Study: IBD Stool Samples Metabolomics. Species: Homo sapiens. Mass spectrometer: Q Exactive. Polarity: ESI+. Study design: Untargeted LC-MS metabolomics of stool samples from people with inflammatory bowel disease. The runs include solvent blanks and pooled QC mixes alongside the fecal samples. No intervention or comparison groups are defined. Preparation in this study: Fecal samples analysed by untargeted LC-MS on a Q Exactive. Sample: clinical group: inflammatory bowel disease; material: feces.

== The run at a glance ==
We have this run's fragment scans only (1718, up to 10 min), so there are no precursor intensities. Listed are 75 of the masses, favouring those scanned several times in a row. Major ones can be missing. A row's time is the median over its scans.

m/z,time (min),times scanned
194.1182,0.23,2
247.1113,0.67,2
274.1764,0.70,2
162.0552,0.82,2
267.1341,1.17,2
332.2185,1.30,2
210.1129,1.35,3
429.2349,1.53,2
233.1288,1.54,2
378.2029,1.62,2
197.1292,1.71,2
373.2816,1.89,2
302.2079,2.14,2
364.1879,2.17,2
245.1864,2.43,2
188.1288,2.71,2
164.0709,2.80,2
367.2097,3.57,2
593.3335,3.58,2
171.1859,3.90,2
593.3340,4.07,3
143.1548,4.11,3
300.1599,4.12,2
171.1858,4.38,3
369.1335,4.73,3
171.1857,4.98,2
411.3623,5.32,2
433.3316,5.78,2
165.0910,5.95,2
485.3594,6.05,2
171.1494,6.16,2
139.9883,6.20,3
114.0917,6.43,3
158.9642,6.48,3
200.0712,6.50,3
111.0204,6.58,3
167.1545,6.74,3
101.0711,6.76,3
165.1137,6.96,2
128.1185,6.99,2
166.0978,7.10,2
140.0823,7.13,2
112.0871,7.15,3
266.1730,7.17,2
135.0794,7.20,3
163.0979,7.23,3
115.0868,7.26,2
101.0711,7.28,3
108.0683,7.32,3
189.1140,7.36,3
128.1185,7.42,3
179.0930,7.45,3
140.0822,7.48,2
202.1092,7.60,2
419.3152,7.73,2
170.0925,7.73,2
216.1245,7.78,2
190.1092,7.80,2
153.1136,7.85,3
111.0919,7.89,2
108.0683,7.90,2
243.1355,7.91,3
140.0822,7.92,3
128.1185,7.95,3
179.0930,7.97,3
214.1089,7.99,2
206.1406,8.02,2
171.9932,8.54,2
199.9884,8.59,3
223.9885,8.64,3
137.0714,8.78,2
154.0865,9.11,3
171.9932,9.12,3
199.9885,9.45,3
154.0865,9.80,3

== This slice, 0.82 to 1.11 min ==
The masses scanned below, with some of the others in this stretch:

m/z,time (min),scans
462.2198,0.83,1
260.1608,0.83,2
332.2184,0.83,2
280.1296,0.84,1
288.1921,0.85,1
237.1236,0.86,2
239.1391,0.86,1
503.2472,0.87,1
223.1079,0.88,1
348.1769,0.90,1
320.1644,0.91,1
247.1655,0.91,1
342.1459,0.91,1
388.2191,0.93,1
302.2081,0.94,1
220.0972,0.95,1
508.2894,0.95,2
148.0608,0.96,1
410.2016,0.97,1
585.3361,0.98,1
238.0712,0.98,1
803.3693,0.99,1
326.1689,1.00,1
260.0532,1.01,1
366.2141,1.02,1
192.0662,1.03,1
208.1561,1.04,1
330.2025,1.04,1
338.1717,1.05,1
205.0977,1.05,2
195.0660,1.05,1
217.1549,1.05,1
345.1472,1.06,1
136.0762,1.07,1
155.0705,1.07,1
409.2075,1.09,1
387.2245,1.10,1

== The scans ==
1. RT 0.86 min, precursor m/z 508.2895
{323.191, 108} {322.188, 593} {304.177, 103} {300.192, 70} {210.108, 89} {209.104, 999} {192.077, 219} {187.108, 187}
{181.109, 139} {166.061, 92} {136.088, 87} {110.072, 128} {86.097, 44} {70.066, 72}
Likely formula C23H37N7O6 ([M+H]+, ion C23H38N7O6+). Class: Polypeptides.
Peaks:
- 70.066 C4H8N+
- 86.097 C5H12N+
- 110.072 C5H8N3+
- 136.088 C7H10N3+
- 166.061 C7H8N3O2+
- 181.109 C8H13N4O+
- 187.108 C8H15N2O3+
- 192.077 C9H10N3O2+
- 209.104 C9H13N4O2+
- 300.192 C14H26N3O4+
- 304.177 C15H22N5O2+
- 322.188 C15H24N5O3+ (loss of C8H14N2O3)

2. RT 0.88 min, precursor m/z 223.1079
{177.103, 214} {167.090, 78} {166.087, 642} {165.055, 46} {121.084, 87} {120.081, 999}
C11H14N2O3, seen as [M+H]+. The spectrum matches Glycyl-L-phenylalanine, C(=O)(CN)NC(Cc1ccccc1)C(=O)O (MSI level 2). Class: Organic acids and derivatives > Carboxylic acids and derivatives.
Peaks:
- 120.081 C8H10N+ phenylalanine immonium
- 165.055 C9H9O3+ (loss of C2H6N2)
- 166.087 C9H12NO2+ (loss of C2H3NO)
- 177.103 C10H13N2O+ (loss of CH2O2)

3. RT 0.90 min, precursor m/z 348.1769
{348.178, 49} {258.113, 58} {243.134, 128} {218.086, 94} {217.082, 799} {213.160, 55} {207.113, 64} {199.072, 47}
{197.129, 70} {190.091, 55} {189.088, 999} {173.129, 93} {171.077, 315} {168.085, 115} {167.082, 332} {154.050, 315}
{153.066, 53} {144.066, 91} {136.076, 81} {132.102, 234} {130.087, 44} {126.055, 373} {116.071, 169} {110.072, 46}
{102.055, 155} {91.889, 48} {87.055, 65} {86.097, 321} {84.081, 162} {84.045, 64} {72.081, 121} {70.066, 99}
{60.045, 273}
Likely formula C14H25N3O7 ([M+H]+, ion C14H26N3O7+).
Peaks:
- 60.045 C2H6NO+
- 70.066 C4H8N+
- 72.081 C4H10N+
- 84.045 C4H6NO+
- 84.081 C5H10N+
- 86.097 C5H12N+
- 87.055 C3H7N2O+
- 102.055 C4H8NO2+
- 110.072 C5H8N3+
- 116.071 C5H10NO2+
- 126.055 C6H8NO2+
- 130.087 C6H12NO2+
- 132.102 C6H14NO2+
- 136.076 C8H10NO+
- 144.066 C6H10NO3+
- 153.066 C7H9N2O2+ (loss of C7H17NO5)
- 154.050 C7H8NO3+ (loss of C7H18N2O4)
- 167.082 C8H11N2O2+ (loss of C6H15NO5)
- 171.077 C7H11N2O3+ (loss of C7H15NO4)
- 173.129 C8H17N2O2+ (loss of C6H9NO5)
- 189.088 C7H13N2O4+ (loss of C7H13NO3)
- 197.129 C10H17N2O2+ (loss of C4H9NO5)
- 199.072 C8H11N2O4+ (loss of C6H15NO3)
- 207.113 C11H15N2O2+
- 213.160 C11H21N2O2+ (loss of C3H5NO5)
- 217.082 C8H13N2O5+ (loss of C6H13NO2)
- 243.134 C11H19N2O4+ (loss of C3H7NO3)
- 348.178 precursor
Possible structures for C14H25N3O7 [M+H]+ (probability):
- Ser-Glu-Leu, CC(C)CC(NC(=O)C(CCC(=O)O)NC(=O)C(N)CO)C(=O)O, p=24%
- Ser-Glu-Ile, CCC(C)C(NC(=O)C(CCC(=O)O)NC(=O)C(N)CO)C(=O)O, p=7%
- not listed, p=69%

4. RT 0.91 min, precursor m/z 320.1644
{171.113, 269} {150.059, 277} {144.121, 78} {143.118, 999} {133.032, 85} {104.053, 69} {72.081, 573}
Level 3: related to the [M+H]+ ion of Leu-met, CSCCC(NC(=O)C(N)CC(C)C)C(=O)O, with +C2H3NO (+57.0215 Da). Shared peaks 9, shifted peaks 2. So [M+H]+ of C13H25N3O4S. The formula is firmer than the structure.
Peaks:
- 72.081 C4H10N+
- 104.053 C4H10NS+
- 133.032 C5H9O2S+ (loss of C8H17N3O2)
- 143.118 C7H15N2O+ (loss of C6H11NO3S)
- 150.059 C5H12NO2S+ (loss of C8H14N2O2)

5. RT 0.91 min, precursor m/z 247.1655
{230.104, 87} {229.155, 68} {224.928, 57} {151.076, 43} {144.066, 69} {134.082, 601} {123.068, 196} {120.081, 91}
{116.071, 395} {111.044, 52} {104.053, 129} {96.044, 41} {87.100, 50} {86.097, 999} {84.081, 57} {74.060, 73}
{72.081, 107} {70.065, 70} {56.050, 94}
Ion formula C11H23N2O4+; adduct and structure open. Class: Carboxylic acids and derivatives.
Peaks:
- 56.050 C3H6N+ (loss of C8H17NO4)
- 70.065 C4H8N+ (loss of C7H15NO4)
- 72.081 C4H10N+ (loss of C7H13NO4)
- 74.060 C3H8NO+ (loss of C8H15NO3)
- 84.081 C5H10N+ (loss of C6H13NO4)
- 86.097 C5H12N+ (loss of C6H11NO4)
- 96.044 C5H6NO+
- 111.044 C6H7O2+
- 116.071 C5H10NO2+ (loss of C6H13NO2)
- 120.081 C8H10N+
- 123.068 C7H9NO+•
- 134.082 C5H12NO3+ (loss of C6H11NO)
- 144.066 C6H10NO3+ (loss of C5H13NO)
- 151.076 C9H11O2+
- 229.155 C11H21N2O3+ (loss of H2O)

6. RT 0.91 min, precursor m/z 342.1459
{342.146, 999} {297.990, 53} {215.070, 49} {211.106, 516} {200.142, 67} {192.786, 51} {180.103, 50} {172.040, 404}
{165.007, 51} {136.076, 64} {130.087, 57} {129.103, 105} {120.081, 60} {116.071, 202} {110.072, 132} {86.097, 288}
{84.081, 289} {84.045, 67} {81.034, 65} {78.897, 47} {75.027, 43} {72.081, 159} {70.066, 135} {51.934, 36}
Comes out with scan 4, and the two masses fit one molecule, C13H25N3O4S, as [M+H]+ there and [M+Na]+ here. That would make the ion C13H25N3NaO4S+.
Peaks:
- 70.066 C4H8N+
- 72.081 C4H10N+
- 75.027 C3H7S+
- 81.034 C5H5O+
- 84.045 C4H6NO+
- 84.081 C5H10N+
- 86.097 C5H12N+
- 110.072 C5H8N3+
- 116.071 C5H10NO2+
- 120.081 C8H10N+
- 129.103 C6H13N2O+
- 130.087 C6H12NO2+
- 136.076 C8H10NO+
- 180.103 C10H14NO2+
- 200.142 C12H19NNa+ (loss of CH6N2O4S)
- 211.106 C8H16N2NaO3+ (loss of C5H9NOS)
- 342.146 precursor

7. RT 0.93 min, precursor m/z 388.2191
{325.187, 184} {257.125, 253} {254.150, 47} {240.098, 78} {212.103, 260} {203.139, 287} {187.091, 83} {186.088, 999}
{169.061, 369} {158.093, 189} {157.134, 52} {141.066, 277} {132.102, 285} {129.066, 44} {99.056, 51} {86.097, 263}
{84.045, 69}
Likely formula C16H29N5O6 ([M+H]+, ion C16H30N5O6+).
Peaks:
- 84.045 C4H6NO+
- 86.097 C5H12N+
- 99.056 C4H7N2O+
- 129.066 C5H9N2O2+
- 132.102 C6H14NO2+
- 141.066 C6H9N2O2+
- 157.134 C8H17N2O+
- 158.093 C6H12N3O2+
- 169.061 C7H9N2O3+
- 186.088 C7H12N3O3+
- 203.139 C9H19N2O3+ (loss of C7H11N3O3)
- 212.103 C9H14N3O3+ (loss of C7H16N2O3)
- 240.098 C10H14N3O4+ (loss of C6H16N2O2)
- 254.150 C12H20N3O3+ (loss of C4H10N2O3)
- 257.125 C10H17N4O4+ (loss of C6H13NO2)
- 325.187 C15H25N4O4+ (loss of CH5NO2)

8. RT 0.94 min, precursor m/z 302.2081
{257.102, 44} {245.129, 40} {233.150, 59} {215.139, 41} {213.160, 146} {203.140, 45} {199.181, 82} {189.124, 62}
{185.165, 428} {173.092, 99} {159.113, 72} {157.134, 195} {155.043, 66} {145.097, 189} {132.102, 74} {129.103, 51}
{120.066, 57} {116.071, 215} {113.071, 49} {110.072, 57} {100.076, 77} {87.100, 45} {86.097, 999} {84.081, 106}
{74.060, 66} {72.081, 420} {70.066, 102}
Tentatively Val-Ala-Ile, CCC(C)C(NC(=O)C(C)NC(=O)C(N)C(C)C)C(=O)O or a related isomer (C14H27N3O4, [M+H]+). Class: Polypeptides.
Peaks:
- 70.066 C4H8N+
- 72.081 C4H10N+
- 74.060 C3H8NO+
- 84.081 C5H10N+
- 86.097 C5H12N+
- 100.076 C5H10NO+
- 110.072 C5H8N3+ (loss of C9H20O4)
- 113.071 C5H9N2O+ (loss of C9H19NO3)
- 116.071 C5H10NO2+ (loss of C9H18N2O2)
- 120.066 C4H10NO3+ (loss of C10H18N2O)
- 129.103 C6H13N2O+ (loss of C8H15NO3)
- 132.102 C6H14NO2+ (loss of C8H14N2O2)
- 145.097 C6H13N2O2+ (loss of C8H15NO2)
- 157.134 C8H17N2O+ (loss of C6H11NO3)
- 159.113 C7H15N2O2+ (loss of C7H13NO2)
- 173.092 C7H13N2O3+ (loss of C7H15NO)
- 185.165 C10H21N2O+ (loss of C4H7NO3)
- 189.124 C8H17N2O3+ (loss of C6H11NO)
- 199.181 C11H23N2O+ (loss of C3H5NO3)
- 203.140 C9H19N2O3+ (loss of C5H9NO)
- 213.160 C11H21N2O2+ (loss of C3H7NO2)
- 215.139 C10H19N2O3+ (loss of C4H9NO)
- 233.150 C10H21N2O4+ (loss of C4H7N)

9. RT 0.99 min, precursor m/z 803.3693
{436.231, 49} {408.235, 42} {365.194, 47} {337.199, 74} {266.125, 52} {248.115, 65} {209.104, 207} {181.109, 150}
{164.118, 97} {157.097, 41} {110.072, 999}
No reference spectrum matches. Formula: undetermined. Low-mass fragments fit 164.118 C9H14N3+, 110.072 C5H8N3+.

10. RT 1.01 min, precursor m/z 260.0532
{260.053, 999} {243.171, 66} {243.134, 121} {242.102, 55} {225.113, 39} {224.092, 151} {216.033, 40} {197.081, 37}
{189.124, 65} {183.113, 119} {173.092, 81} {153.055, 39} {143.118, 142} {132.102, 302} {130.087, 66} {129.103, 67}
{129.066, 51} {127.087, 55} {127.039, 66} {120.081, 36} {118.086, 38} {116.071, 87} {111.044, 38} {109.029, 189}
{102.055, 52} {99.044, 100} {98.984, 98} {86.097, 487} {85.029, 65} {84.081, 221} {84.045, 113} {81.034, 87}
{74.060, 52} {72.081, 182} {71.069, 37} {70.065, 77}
Ion formula C11H11NNaO5+; adduct and structure open. Another ion of the same compound would help confirm this.

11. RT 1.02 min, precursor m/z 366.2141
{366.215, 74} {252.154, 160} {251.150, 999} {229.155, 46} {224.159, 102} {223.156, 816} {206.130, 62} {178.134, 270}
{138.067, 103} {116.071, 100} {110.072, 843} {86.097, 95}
Tentatively CC(C)CC(NC(=O)C(N)Cc1cnc[nH]1)C(=O)N1CCCC1C(=O)O or a related isomer (C17H27N5O4, [M+H]+). Class: Carboxylic acids and derivatives.
Peaks:
- 86.097 C5H12N+
- 110.072 C5H8N3+
- 116.071 C5H10NO2+
- 138.067 C6H8N3O+
- 178.134 C10H16N3+ (loss of C7H12N2O4)
- 206.130 C11H16N3O+ (loss of C6H12N2O3)
- 223.156 C11H19N4O+ (loss of C6H9NO3)
- 229.155 C11H21N2O3+ (loss of C6H7N3O)
- 251.150 C12H19N4O2+ (loss of C5H9NO2)
- 366.215 precursor
Possible structures for C17H27N5O4 [M+H]+ (probability):
- CC(C)CC(NC(=O)C(N)Cc1cnc[nH]1)C(=O)N1CCCC1C(=O)O, p=26%
- CCC(C)C(NC(=O)C(N)Cc1cnc[nH]1)C(=O)N1CCCC1C(=O)O, p=16%
- not listed, p=58%

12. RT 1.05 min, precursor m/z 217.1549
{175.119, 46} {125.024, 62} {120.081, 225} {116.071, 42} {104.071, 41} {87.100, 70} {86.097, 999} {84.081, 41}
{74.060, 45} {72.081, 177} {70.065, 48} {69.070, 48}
Level 3: related to the [M+H]+ ion of H-Leu-Ile-OH, CCC(C)C(NC(=O)C(N)CC(C)C)C(=O)O, with -C2H4 (-28.0313 Da). 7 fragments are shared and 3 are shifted. Ion C10H21N2O3+, neutral C10H20N2O3. The link is tentative.
Peaks:
- 69.070 C5H9+ (loss of C5H12N2O3)
- 70.065 C4H8N+ (loss of C6H13NO3)
- 72.081 C4H10N+ (loss of C6H11NO3)
- 84.081 C5H10N+ (loss of C5H11NO3)
- 86.097 C5H12N+ (loss of C5H9NO3)
- 104.071 C4H10NO2+ (loss of C6H11NO)
- 116.071 C5H10NO2+ (loss of C5H11NO)
- 120.081 C8H10N+

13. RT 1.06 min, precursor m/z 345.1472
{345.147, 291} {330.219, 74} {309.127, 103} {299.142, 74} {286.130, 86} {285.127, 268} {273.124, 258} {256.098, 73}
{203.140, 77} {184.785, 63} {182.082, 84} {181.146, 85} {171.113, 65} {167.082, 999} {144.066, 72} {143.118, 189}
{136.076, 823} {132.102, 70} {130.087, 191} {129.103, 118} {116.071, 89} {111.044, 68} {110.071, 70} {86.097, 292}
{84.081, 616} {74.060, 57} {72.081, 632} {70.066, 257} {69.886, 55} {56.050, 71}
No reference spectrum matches. Tentative formulas, best first: C15H25N2O5S+, score 0.14. Neutral losses: 2 H2O to 309.127, C2H4O2 to 285.127. Low-mass fragments fit 167.082 C8H11N2O2+, 143.118 C7H15N2O+, 136.076 C8H10NO+, 132.102 C6H14NO2+, 130.087 C6H12NO2+, 129.103 C6H13N2O+, 116.071 C5H10NO2+, 111.044 C6H7O2+, 110.071 C5H8N3+, 86.097 C5H12N+, 84.081 C5H10N+, 74.060 C3H8NO+, 72.081 C4H10N+, 70.066 C4H8N+, 56.050 C3H6N+.

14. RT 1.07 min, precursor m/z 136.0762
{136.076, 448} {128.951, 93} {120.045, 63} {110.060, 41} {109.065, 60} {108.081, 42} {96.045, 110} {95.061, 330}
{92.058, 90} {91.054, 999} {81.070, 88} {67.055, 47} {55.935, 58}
Ion formula C8H10NO+; adduct and structure open.
Peaks:
- 67.055 C5H7+ (loss of C3H3NO)
- 81.070 C6H9+ (loss of C2HNO)
- 91.054 C7H7+ (loss of CH3NO)
- 96.045 C5H6NO+ (loss of C3H4)
- 108.081 C7H10N+ (loss of CO)
- 109.065 C7H9O+ (loss of HCN)
- 110.060 C6H8NO+ (loss of C2H2)
- 120.045 C7H6NO+ (loss of CH4)
- 136.076 precursor

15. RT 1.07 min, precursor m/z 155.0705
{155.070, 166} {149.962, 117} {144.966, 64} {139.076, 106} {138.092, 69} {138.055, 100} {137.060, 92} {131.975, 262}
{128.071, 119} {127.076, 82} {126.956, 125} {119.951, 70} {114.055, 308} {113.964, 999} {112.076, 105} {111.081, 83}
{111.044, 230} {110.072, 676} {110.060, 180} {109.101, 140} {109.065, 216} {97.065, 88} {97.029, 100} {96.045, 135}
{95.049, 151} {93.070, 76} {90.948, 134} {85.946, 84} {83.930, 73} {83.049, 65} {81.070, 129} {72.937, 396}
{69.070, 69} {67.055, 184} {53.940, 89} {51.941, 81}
Ion formula probably C8H11O3+. Much of the strong signal is not assigned to this ion.

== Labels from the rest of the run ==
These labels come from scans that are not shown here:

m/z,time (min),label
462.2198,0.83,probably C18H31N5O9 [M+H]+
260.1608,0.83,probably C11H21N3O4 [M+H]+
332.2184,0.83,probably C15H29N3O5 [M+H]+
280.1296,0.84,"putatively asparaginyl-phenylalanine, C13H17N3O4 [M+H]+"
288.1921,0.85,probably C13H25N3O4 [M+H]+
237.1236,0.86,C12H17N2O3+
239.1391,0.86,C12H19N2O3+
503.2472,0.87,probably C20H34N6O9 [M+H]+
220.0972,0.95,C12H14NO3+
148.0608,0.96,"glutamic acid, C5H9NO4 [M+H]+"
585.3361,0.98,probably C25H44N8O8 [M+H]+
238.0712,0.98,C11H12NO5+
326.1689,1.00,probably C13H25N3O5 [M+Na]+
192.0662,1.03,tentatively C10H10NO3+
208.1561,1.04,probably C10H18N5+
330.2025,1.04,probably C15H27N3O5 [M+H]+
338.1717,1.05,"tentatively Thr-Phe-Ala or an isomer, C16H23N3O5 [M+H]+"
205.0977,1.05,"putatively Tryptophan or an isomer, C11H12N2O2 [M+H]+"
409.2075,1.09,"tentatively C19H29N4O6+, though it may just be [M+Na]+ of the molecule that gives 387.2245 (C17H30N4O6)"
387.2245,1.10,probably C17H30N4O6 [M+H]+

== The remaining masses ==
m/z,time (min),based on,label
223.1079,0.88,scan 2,"putatively Glycyl-L-phenylalanine, C11H14N2O3 [M+H]+"
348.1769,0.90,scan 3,probably C14H25N3O7 [M+H]+
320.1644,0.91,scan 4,probably C13H25N3O4S [M+H]+
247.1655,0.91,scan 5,C11H23N2O4+
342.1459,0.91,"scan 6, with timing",probably [M+Na]+ of the molecule that gives 320.1644 (C13H25N3O4S)
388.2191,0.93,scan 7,probably C16H29N5O6 [M+H]+
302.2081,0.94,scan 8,"tentatively Val-Ala-Ile or an isomer, C14H27N3O4 [M+H]+"
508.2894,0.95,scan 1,probably C23H37N7O6 [M+H]+
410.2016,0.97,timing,probably [M+Na]+ of the molecule that gives 388.2191 (C16H29N5O6)
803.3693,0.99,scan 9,not assigned
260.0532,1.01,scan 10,probably C11H11NNaO5+
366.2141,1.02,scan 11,"tentatively CC(C)CC(NC(=O)C(N)Cc1cnc[nH]1)C(=O)N1CCCC1C(=O)O or an isomer, C17H27N5O4 [M+H]+"
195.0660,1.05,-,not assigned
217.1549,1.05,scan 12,probably C10H20N2O3 [M+H]+
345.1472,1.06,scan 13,not assigned
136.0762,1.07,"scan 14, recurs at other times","C8H10NO+ (perhaps background, or a peak's tail)"
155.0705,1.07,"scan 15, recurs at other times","tentatively C8H11O3+ (the spectrum may be mixed) (perhaps background, or a peak's tail)"

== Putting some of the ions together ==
- At 0.91 min, 2 masses probably come from one molecule, C13H25N3O4S: 320.1644 [M+H]+ and 342.1459 [M+Na]+.
- At 0.93 min, 2 masses probably come from one molecule, C16H29N5O6: 388.2191 [M+H]+ and 410.2016 [M+Na]+.